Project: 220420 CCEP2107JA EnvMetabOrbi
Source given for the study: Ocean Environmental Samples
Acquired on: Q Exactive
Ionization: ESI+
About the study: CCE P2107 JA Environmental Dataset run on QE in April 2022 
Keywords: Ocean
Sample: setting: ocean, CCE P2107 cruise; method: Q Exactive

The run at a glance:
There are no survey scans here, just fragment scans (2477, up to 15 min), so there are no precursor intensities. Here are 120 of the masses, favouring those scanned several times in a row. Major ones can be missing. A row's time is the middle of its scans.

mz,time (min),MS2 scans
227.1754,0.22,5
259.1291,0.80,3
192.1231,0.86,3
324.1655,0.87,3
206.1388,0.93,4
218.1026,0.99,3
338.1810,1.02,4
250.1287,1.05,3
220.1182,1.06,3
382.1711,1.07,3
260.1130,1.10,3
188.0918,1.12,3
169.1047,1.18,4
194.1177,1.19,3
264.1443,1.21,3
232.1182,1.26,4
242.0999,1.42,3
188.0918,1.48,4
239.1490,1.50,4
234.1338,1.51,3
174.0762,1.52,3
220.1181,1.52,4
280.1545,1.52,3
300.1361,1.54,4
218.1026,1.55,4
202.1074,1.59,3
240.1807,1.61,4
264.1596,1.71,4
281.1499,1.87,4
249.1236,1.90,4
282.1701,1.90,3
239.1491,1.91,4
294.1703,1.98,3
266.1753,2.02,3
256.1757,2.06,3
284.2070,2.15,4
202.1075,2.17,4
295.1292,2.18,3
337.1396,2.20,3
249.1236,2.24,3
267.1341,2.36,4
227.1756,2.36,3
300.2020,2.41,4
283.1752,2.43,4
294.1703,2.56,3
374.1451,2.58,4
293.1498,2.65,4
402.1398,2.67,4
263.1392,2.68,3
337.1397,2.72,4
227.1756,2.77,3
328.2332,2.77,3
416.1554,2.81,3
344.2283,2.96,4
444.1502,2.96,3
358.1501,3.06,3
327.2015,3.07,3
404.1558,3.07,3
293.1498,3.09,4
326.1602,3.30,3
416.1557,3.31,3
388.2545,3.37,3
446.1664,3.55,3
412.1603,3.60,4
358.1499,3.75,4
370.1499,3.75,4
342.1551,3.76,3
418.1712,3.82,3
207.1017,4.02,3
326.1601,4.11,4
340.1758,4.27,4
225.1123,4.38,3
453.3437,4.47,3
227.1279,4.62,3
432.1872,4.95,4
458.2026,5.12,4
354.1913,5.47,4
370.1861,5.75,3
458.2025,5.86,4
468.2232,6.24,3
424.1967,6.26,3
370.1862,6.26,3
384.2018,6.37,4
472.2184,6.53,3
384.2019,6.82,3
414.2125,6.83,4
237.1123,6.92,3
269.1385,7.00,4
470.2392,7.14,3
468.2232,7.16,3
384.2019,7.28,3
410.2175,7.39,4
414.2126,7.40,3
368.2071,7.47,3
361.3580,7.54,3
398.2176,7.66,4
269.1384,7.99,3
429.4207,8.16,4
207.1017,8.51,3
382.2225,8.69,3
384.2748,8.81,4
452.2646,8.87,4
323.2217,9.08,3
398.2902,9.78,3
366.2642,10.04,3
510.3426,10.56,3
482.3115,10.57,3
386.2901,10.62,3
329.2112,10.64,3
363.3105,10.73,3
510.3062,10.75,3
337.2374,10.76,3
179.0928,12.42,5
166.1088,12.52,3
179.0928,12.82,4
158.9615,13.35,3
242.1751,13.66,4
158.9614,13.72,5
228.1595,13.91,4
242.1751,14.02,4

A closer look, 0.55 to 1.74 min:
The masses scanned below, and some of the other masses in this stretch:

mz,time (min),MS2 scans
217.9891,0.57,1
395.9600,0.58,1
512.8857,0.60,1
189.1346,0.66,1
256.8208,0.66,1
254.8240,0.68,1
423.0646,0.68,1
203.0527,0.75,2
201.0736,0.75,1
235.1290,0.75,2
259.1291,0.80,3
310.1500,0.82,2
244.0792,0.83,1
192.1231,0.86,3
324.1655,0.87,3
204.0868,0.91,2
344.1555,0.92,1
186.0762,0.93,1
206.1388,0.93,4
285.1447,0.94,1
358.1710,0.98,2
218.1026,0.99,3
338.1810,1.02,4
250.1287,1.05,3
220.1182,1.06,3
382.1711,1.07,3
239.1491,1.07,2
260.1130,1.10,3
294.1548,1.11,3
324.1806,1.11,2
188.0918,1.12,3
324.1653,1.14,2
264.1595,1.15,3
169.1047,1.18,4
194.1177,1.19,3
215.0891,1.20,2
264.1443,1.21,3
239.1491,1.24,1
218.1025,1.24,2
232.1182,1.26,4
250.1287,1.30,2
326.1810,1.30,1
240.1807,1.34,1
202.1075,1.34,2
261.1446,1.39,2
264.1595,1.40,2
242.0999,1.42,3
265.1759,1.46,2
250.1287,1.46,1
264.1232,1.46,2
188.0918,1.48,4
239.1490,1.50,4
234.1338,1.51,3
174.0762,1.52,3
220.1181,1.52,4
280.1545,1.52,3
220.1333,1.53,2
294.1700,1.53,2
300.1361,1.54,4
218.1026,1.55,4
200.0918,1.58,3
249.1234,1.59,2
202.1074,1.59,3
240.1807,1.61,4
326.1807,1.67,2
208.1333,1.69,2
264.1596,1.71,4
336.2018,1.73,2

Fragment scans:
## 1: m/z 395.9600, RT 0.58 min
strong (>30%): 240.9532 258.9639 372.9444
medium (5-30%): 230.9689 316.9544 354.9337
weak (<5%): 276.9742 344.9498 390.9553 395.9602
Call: Reads as inorganic or metal-containing ion.

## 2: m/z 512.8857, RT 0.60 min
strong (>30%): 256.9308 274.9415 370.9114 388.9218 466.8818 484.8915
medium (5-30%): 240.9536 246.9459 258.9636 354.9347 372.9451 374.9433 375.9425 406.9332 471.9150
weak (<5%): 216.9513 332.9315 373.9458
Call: Reads as inorganic or metal-containing ion.

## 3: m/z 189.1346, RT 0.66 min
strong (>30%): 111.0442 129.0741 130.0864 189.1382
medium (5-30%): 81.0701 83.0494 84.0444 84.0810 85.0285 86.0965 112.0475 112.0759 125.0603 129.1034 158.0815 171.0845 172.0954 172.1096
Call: Small ions: 130.0864 C6H12NO2+, 112.0759 C6H10NO+, 86.0965 C5H12N+, 84.0810 C5H10N+, 84.0444 C4H6NO+, 81.0701 C6H9+. Often a marker: 86.0965 (leucine or isoleucine immonium), 84.0810 (lysine or pipecolate immonium), 84.0444 (glutamate or glutamine fragment); isomers are possible.

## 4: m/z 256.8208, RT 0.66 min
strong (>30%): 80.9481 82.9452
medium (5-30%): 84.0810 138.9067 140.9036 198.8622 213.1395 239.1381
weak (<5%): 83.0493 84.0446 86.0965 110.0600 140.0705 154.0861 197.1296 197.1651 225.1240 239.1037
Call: Reads as inorganic or metal-containing ion.

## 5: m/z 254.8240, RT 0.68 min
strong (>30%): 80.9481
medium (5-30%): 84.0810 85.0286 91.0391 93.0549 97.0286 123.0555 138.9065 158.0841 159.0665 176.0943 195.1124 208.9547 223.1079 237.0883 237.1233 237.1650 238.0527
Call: Reads as salt cluster ion (Cl4Na5+).

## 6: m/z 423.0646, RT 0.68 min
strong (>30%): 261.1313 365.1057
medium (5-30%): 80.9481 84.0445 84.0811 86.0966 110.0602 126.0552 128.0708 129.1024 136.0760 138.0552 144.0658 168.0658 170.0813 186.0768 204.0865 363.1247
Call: Small ions: 170.0813 C8H12NO3+, 168.0658 C8H10NO3+, 144.0658 C6H10NO3+, 138.0552 C7H8NO2+, 136.0760 C8H10NO+, 129.1024 C6H13N2O+, 128.0708 C6H10NO2+, 126.0552 C6H8NO2+, 110.0602 C6H8NO+, 86.0966 C5H12N+, 84.0811 C5H10N+, 84.0445 C4H6NO+.

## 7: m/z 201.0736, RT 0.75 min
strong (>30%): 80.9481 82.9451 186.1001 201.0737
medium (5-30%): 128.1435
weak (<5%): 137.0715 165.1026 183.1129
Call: Tentative composition C7H14NaO5+. This spectrum alone may not be enough to confirm it. Some main peaks are unassigned, so the spectrum may be mixed.

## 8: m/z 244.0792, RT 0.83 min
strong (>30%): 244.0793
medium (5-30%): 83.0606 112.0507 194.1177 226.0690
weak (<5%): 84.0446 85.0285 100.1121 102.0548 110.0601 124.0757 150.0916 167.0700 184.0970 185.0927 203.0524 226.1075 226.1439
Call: Tentative composition C8H15NNaO6+. Another ion of the same compound would help confirm this.

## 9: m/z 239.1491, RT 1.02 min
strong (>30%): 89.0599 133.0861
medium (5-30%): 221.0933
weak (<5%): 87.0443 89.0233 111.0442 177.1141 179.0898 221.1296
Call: [M+H]+ of C10H22O6; probably pentaethylene glycol, OCCOCCOCCOCCOCCO or a near isomer. Likely class: Organooxygen compounds.
Peaks:
  m/z 89.0599 C4H9O2+
  m/z 87.0443 C4H7O2+
Structure candidates for C10H22O6 [M+H]+, most likely first:
  pentaethylene glycol, OCCOCCOCCOCCOCCO (0.41)
  something else (0.59)

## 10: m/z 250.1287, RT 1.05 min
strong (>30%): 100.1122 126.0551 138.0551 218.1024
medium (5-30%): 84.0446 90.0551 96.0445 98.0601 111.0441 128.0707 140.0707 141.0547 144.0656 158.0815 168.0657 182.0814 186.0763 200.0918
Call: [M+H]+ of C10H19NO6; a weak lead is COC1OC(CO)C(OC)C(O)C1NC(C)=O or something close to it. Likely class: Organooxygen compounds.
Peaks:
  m/z 218.1024 C9H16NO5+ (CH4O lost)
  m/z 200.0918 C9H14NO4+
  m/z 186.0763 C8H12NO4+
  m/z 182.0814 C9H12NO3+
  m/z 168.0657 C8H10NO3+
  m/z 158.0815 C7H12NO3+ (C3H8O3 lost)
  m/z 144.0656 C6H10NO3+
  m/z 141.0547 C7H9O3+
  m/z 140.0707 C7H10NO2+
  m/z 138.0551 C7H8NO2+
  m/z 128.0707 C6H10NO2+
  m/z 126.0551 C6H8NO2+
  m/z 111.0441 C6H7O2+
  m/z 100.1122 C6H14N+
  m/z 98.0601 C5H8NO+
  m/z 96.0445 C5H6NO+
  m/z 90.0551 C3H8NO2+
  m/z 84.0446 C4H6NO+

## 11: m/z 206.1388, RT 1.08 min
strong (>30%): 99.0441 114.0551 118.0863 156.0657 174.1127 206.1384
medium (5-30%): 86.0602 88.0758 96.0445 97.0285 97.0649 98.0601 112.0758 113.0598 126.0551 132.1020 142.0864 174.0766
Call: The ion is C9H20NO4+.
Peaks:
  m/z 206.1384 C9H20NO4+ precursor
  m/z 174.1127 C8H16NO3+ (CH4O lost)
  m/z 142.0864 C7H12NO2+
  m/z 132.1020 C6H14NO2+ (C3H6O2 lost)
  m/z 126.0551 C6H8NO2+
  m/z 118.0863 C5H12NO2+ (C4H8O2 lost)
  m/z 113.0598 C6H9O2+
  m/z 112.0758 C6H10NO+
  m/z 99.0441 C5H7O2+
  m/z 98.0601 C5H8NO+
  m/z 97.0649 C6H9O+
  m/z 97.0285 C5H5O2+
  m/z 96.0445 C5H6NO+
  m/z 88.0758 C4H10NO+
  m/z 86.0602 C4H8NO+

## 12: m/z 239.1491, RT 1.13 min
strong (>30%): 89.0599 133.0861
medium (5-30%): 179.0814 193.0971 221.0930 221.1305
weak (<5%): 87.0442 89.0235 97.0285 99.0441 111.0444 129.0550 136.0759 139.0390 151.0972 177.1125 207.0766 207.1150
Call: Ranked ion formulas (unconfirmed): C10H23O6+, score 0.71. The first would be C10H22O6 as [M+H]+. Assuming C10H23O6+: fragments: 129.0550 C6H9O3+, 111.0444 C6H7O2+, 89.0599 C4H9O2+, 89.0235 C3H5O3+. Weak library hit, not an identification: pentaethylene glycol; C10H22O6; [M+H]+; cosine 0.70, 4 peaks.

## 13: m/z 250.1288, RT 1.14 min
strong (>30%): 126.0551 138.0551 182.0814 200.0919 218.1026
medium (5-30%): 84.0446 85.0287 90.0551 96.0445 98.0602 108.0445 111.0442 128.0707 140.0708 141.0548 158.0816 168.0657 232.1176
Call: [M+H]+ of C10H19NO6; a weak lead is COC1OC(CO)C(OC)C(O)C1NC(C)=O or something close to it. Likely class: Organooxygen compounds.
Peaks:
  m/z 232.1176 C10H18NO5+ (H2O lost)
  m/z 218.1026 C9H16NO5+ (CH4O lost)
  m/z 200.0919 C9H14NO4+
  m/z 182.0814 C9H12NO3+
  m/z 168.0657 C8H10NO3+
  m/z 158.0816 C7H12NO3+ (C3H8O3 lost)
  m/z 141.0548 C7H9O3+
  m/z 140.0708 C7H10NO2+
  m/z 138.0551 C7H8NO2+
  m/z 128.0707 C6H10NO2+
  m/z 126.0551 C6H8NO2+
  m/z 111.0442 C6H7O2+
  m/z 108.0445 C6H6NO+
  m/z 98.0602 C5H8NO+
  m/z 96.0445 C5H6NO+
  m/z 90.0551 C3H8NO2+
  m/z 85.0287 C4H5O2+
  m/z 84.0446 C4H6NO+

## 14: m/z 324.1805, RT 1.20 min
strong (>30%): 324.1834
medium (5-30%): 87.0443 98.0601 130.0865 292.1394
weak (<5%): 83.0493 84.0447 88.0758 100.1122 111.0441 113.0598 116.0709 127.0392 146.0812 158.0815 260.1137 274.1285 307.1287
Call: Small ions: 158.0815 C7H12NO3+, 146.0812 C6H12NO3+, 130.0865 C6H12NO2+, 127.0392 C6H7O3+, 116.0709 C5H10NO2+, 113.0598 C6H9O2+, 111.0441 C6H7O2+, 100.1122 C6H14N+, 98.0601 C5H8NO+, 88.0758 C4H10NO+, 87.0443 C4H7O2+, 84.0447 C4H6NO+, 83.0493 C5H7O+.

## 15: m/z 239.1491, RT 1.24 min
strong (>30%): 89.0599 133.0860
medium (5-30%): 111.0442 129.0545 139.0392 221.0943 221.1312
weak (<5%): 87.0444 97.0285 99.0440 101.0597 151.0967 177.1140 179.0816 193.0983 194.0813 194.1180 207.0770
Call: Small ions: 89.0599 C4H9O2+. Often a marker: 89.0599 (polyethylene glycol unit); isomers are possible. Ranked ion formulas (unconfirmed): C10H23O6+, score 0.49.

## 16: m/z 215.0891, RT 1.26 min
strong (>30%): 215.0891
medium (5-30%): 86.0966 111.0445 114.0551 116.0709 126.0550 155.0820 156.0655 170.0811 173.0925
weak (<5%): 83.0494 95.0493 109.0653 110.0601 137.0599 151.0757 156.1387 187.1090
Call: Small ions: 173.0925 C7H13N2O3+, 170.0811 C8H12NO3+, 156.0655 C7H10NO3+, 155.0820 C7H11N2O2+, 110.0601 C6H8NO+.

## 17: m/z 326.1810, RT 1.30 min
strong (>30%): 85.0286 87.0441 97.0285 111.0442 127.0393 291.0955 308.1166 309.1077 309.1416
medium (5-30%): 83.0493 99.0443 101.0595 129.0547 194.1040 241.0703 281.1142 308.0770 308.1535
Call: Tentative composition C13H28NO8+. This spectrum alone may not be enough to confirm it.
Peaks:
  m/z 129.0547 C6H9O3+
  m/z 127.0393 C6H7O3+
  m/z 111.0442 C6H7O2+
  m/z 101.0595 C5H9O2+
  m/z 99.0443 C5H7O2+
  m/z 97.0285 C5H5O2+
  m/z 87.0441 C4H7O2+
  m/z 85.0286 C4H5O2+
  m/z 83.0493 C5H7O+
Structure candidates for C13H27NO8 [M+H]+, most likely first:
  NC(=O)OCCOCCOCCOCCOCCOCCO (0.41)
  something else (0.59)

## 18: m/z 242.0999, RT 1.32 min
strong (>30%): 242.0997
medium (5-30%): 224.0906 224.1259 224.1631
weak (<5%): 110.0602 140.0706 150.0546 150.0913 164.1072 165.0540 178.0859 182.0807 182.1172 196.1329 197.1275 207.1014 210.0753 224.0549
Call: The ion is C9H17NNaO5+. Another ion of the same compound would help confirm this.

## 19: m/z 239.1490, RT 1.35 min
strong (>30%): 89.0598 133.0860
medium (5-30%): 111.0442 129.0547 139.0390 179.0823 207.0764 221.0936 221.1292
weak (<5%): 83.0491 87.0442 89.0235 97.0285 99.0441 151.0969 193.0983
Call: Ranked ion formulas (unconfirmed): C10H23O6+, score 0.63. The first would be C10H22O6 as [M+H]+. Assuming C10H23O6+: peaks explained: 129.0547 C6H9O3+, 111.0442 C6H7O2+, 89.0598 C4H9O2+, 89.0235 C3H5O3+, 87.0442 C4H7O2+, 83.0491 C5H7O+. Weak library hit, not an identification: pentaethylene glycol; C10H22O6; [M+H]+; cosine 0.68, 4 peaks.

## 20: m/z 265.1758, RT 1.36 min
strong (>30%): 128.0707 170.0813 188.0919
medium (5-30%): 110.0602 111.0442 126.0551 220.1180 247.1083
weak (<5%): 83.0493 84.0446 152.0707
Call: Ion C11H25N2O5+, likely [M+NH4]+ of C11H21NO5; structure open.
Peaks:
  m/z 220.1180 C9H18NO5+ (C2H7N lost)
  m/z 188.0919 C8H14NO4+
  m/z 170.0813 C8H12NO3+
  m/z 128.0707 C6H10NO2+
  m/z 126.0551 C6H8NO2+
  m/z 111.0442 C6H7O2+
  m/z 110.0602 C6H8NO+
  m/z 84.0446 C4H6NO+
  m/z 83.0493 C5H7O+

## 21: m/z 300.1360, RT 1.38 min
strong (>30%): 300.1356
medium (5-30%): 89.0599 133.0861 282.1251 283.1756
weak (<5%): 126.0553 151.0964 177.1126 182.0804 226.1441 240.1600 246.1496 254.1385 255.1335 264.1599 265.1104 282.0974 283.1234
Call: Neutral losses: H2O to 282.1251. Small ions: 126.0553 C6H8NO2+, 89.0599 C4H9O2+. Often a marker: 89.0599 (polyethylene glycol unit); isomers are possible. Ranked ion formulas (unconfirmed): C14H23NO4P+, score 0.72; C15H23ClNO3+, score 0.25. The first would be C14H22NO4P as [M+H]+.

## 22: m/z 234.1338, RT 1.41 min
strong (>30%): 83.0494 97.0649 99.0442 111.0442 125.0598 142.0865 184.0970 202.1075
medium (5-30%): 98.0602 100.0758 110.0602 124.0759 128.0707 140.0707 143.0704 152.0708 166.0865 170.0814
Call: [M+H]+ of C10H19NO5; a weak lead is N-(4-hydroxy-2,5-dimethoxy-6-methyloxan-3-yl)acetamide, COC1OC(C)C(OC)C(O)C1NC(C)=O or something close to it. Likely class: Organooxygen compounds.
Peaks:
  m/z 202.1075 C9H16NO4+ (CH4O lost)
  m/z 184.0970 C9H14NO3+
  m/z 170.0814 C8H12NO3+
  m/z 166.0865 C9H12NO2+
  m/z 152.0708 C8H10NO2+
  m/z 143.0704 C7H11O3+ (C3H9NO2 lost)
  m/z 142.0865 C7H12NO2+ (C3H8O3 lost)
  m/z 140.0707 C7H10NO2+
  m/z 128.0707 C6H10NO2+
  m/z 125.0598 C7H9O2+
  m/z 124.0759 C7H10NO+
  m/z 111.0442 C6H7O2+
  m/z 110.0602 C6H8NO+
  m/z 100.0758 C5H10NO+
  m/z 99.0442 C5H7O2+
  m/z 98.0602 C5H8NO+
  m/z 97.0649 C6H9O+
  m/z 83.0494 C5H7O+

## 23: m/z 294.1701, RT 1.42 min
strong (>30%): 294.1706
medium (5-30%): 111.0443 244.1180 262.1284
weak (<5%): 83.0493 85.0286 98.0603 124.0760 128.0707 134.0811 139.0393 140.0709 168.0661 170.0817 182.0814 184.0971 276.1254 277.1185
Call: Tentative composition C16H24NO4+.
Peaks:
  m/z 294.1706 C16H24NO4+ precursor
  m/z 184.0971 C9H14NO3+
  m/z 182.0814 C9H12NO3+
  m/z 170.0817 C8H12NO3+
  m/z 168.0661 C8H10NO3+
  m/z 140.0709 C7H10NO2+
  m/z 139.0393 C7H7O3+
  m/z 134.0811 C5H12NO3+
  m/z 128.0707 C6H10NO2+
  m/z 124.0760 C7H10NO+
  m/z 111.0443 C6H7O2+
  m/z 98.0603 C5H8NO+
  m/z 85.0286 C4H5O2+
  m/z 83.0493 C5H7O+

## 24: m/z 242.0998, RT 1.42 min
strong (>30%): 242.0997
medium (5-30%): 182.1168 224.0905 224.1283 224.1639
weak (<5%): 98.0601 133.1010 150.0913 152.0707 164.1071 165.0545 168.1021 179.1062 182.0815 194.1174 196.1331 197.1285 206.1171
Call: The ion is C9H17NNaO5+. Another ion of the same compound would help confirm this.

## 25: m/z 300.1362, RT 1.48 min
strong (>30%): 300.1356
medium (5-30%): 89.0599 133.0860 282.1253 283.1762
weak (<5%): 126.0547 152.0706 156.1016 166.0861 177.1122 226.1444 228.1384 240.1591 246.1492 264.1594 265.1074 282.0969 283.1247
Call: Neutral losses: H2O to 282.1253. Small ions: 152.0706 C8H10NO2+, 126.0547 C6H8NO2+, 89.0599 C4H9O2+. Often a marker: 89.0599 (polyethylene glycol unit); isomers are possible. Ranked ion formulas (unconfirmed): C14H23NO4P+, score 0.76; C15H23ClNO3+, score 0.21. The first would be C14H22NO4P as [M+H]+.

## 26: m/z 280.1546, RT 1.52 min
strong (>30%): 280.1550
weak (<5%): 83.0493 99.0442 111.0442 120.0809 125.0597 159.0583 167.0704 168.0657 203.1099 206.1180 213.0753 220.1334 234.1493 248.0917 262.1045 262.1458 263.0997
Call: Tentative composition C15H22NO4+.
Peaks:
  m/z 280.1550 C15H22NO4+ precursor
  m/z 234.1493 C14H20NO2+ (CH2O2 lost)
  m/z 220.1334 C13H18NO2+ (C2H4O2 lost)
  m/z 206.1180 C12H16NO2+ (C3H6O2 lost)
  m/z 168.0657 C8H10NO3+
  m/z 167.0704 C9H11O3+
  m/z 125.0597 C7H9O2+
  m/z 120.0809 C8H10N+
  m/z 111.0442 C6H7O2+
  m/z 99.0442 C5H7O2+
  m/z 83.0493 C5H7O+

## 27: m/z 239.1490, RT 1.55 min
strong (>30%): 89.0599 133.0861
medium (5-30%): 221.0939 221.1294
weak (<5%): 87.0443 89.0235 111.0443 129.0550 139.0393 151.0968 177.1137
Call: Likely pentaethylene glycol, OCCOCCOCCOCCOCCO (C10H22O6, [M+H]+). Likely class: Organooxygen compounds.
Peaks:
  m/z 111.0443 C6H7O2+
  m/z 89.0599 C4H9O2+ (piece *CCOCCO)
  m/z 89.0235 C3H5O3+
Structure candidates for C10H22O6 [M+H]+, most likely first:
  pentaethylene glycol, OCCOCCOCCOCCOCCO (0.77)
  something else (0.23)

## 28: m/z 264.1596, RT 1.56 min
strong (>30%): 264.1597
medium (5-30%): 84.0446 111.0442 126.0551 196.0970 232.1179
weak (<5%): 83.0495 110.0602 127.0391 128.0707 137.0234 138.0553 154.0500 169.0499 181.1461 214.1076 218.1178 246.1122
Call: Tentative composition C15H22NO3+.
Peaks:
  m/z 264.1597 C15H22NO3+ precursor
  m/z 218.1178 C13H16NO2+ (C2H6O lost)
  m/z 196.0970 C10H14NO3+ (C5H8 lost)
  m/z 154.0500 C7H8NO3+
  m/z 138.0553 C7H8NO2+
  m/z 137.0234 C7H5O3+
  m/z 128.0707 C6H10NO2+
  m/z 127.0391 C6H7O3+
  m/z 126.0551 C6H8NO2+
  m/z 111.0442 C6H7O2+
  m/z 110.0602 C6H8NO+
  m/z 84.0446 C4H6NO+
  m/z 83.0495 C5H7O+

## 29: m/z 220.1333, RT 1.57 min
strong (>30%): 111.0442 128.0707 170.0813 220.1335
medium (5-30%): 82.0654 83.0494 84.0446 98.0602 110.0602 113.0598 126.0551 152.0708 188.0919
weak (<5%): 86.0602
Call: Ion C13H18NO2+, likely [M+H]+ of C13H17NO2; structure open.
Peaks:
  m/z 220.1335 C13H18NO2+ precursor
  m/z 152.0708 C8H10NO2+ (C5H8 lost)
  m/z 128.0707 C6H10NO2+ (C7H8 lost)
  m/z 126.0551 C6H8NO2+ (C7H10 lost)
  m/z 113.0598 C6H9O2+
  m/z 111.0442 C6H7O2+
  m/z 110.0602 C6H8NO+
  m/z 98.0602 C5H8NO+
  m/z 86.0602 C4H8NO+
  m/z 84.0446 C4H6NO+
  m/z 83.0494 C5H7O+
  m/z 82.0654 C5H8N+

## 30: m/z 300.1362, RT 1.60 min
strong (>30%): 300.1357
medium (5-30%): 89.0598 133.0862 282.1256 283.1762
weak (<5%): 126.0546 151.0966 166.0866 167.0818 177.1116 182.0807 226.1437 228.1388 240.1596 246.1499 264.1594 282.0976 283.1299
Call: Neutral losses: H2O to 282.1256. Small ions: 166.0866 C9H12NO2+, 89.0598 C4H9O2+. Often a marker: 89.0598 (polyethylene glycol unit); isomers are possible. Ranked ion formulas (unconfirmed): C14H23NO4P+, score 0.76; C15H23ClNO3+, score 0.21. The first would be C14H22NO4P as [M+H]+.

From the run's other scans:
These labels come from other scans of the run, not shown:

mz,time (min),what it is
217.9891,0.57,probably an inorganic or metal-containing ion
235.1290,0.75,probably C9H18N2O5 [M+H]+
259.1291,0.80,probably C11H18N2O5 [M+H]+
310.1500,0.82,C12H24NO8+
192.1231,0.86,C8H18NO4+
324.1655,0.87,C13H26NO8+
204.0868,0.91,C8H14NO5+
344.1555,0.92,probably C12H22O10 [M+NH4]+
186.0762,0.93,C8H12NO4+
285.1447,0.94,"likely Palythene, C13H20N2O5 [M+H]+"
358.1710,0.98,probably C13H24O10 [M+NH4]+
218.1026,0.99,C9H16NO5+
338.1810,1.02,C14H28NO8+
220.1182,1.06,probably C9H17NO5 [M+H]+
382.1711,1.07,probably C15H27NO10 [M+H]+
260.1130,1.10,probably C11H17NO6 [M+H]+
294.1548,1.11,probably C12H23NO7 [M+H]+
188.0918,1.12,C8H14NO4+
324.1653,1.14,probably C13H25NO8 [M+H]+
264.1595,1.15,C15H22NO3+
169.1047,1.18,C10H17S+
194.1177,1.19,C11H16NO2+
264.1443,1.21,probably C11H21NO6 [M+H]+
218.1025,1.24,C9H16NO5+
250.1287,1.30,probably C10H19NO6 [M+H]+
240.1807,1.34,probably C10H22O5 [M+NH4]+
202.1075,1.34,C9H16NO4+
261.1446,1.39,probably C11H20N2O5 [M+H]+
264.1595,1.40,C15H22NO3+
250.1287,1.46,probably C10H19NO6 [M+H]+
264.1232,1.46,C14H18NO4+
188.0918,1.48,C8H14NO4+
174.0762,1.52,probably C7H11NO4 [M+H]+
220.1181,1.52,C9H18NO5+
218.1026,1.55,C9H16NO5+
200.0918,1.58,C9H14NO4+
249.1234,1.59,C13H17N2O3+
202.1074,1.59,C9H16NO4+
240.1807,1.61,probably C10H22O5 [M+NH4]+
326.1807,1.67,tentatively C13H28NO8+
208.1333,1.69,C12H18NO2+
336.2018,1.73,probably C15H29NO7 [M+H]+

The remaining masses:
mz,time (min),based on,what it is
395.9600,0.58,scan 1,probably an inorganic or metal-containing ion
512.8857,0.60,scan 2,probably an inorganic or metal-containing ion
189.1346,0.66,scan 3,not assigned
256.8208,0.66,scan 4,probably an inorganic or metal-containing ion
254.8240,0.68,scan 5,probably a salt cluster ion
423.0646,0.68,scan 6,not assigned
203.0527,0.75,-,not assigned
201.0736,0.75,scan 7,tentatively C7H14NaO5+ (the spectrum may be mixed)
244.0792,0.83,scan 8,tentatively C8H15NNaO6+
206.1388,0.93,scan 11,C9H20NO4+
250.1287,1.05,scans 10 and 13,"tentatively COC1OC(CO)C(OC)C(O)C1NC(C)=O or an isomer, C10H19NO6 [M+H]+"
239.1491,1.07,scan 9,"likely pentaethylene glycol or an isomer, C10H22O6 [M+H]+, usually a lab contaminant"
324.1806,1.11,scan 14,not assigned
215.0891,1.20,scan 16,not assigned
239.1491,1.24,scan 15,not assigned
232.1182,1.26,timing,probably [M+H-H2O]+ of the molecule that gives 250.1287 (C10H19NO6)
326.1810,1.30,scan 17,tentatively C13H28NO8+
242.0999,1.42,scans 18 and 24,probably C9H17NNaO5+
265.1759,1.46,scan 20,probably C11H21NO5 [M+NH4]+
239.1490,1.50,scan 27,"likely pentaethylene glycol, C10H22O6 [M+H]+, usually a lab contaminant"
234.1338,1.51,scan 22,"tentatively N-(4-hydroxy-2,5-dimethoxy-6-methyloxan-3-yl)acetamide or an isomer, C10H19NO5 [M+H]+"
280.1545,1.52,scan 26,tentatively C15H22NO4+
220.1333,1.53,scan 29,probably C13H17NO2 [M+H]+
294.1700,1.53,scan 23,tentatively C16H24NO4+
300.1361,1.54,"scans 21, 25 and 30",not assigned
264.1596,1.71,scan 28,tentatively C15H22NO3+

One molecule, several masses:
- At 1.30 min, 2 masses probably come from one molecule, C10H19NO6: 250.1287 [M+H]+ and 232.1182 [M+H-H2O]+.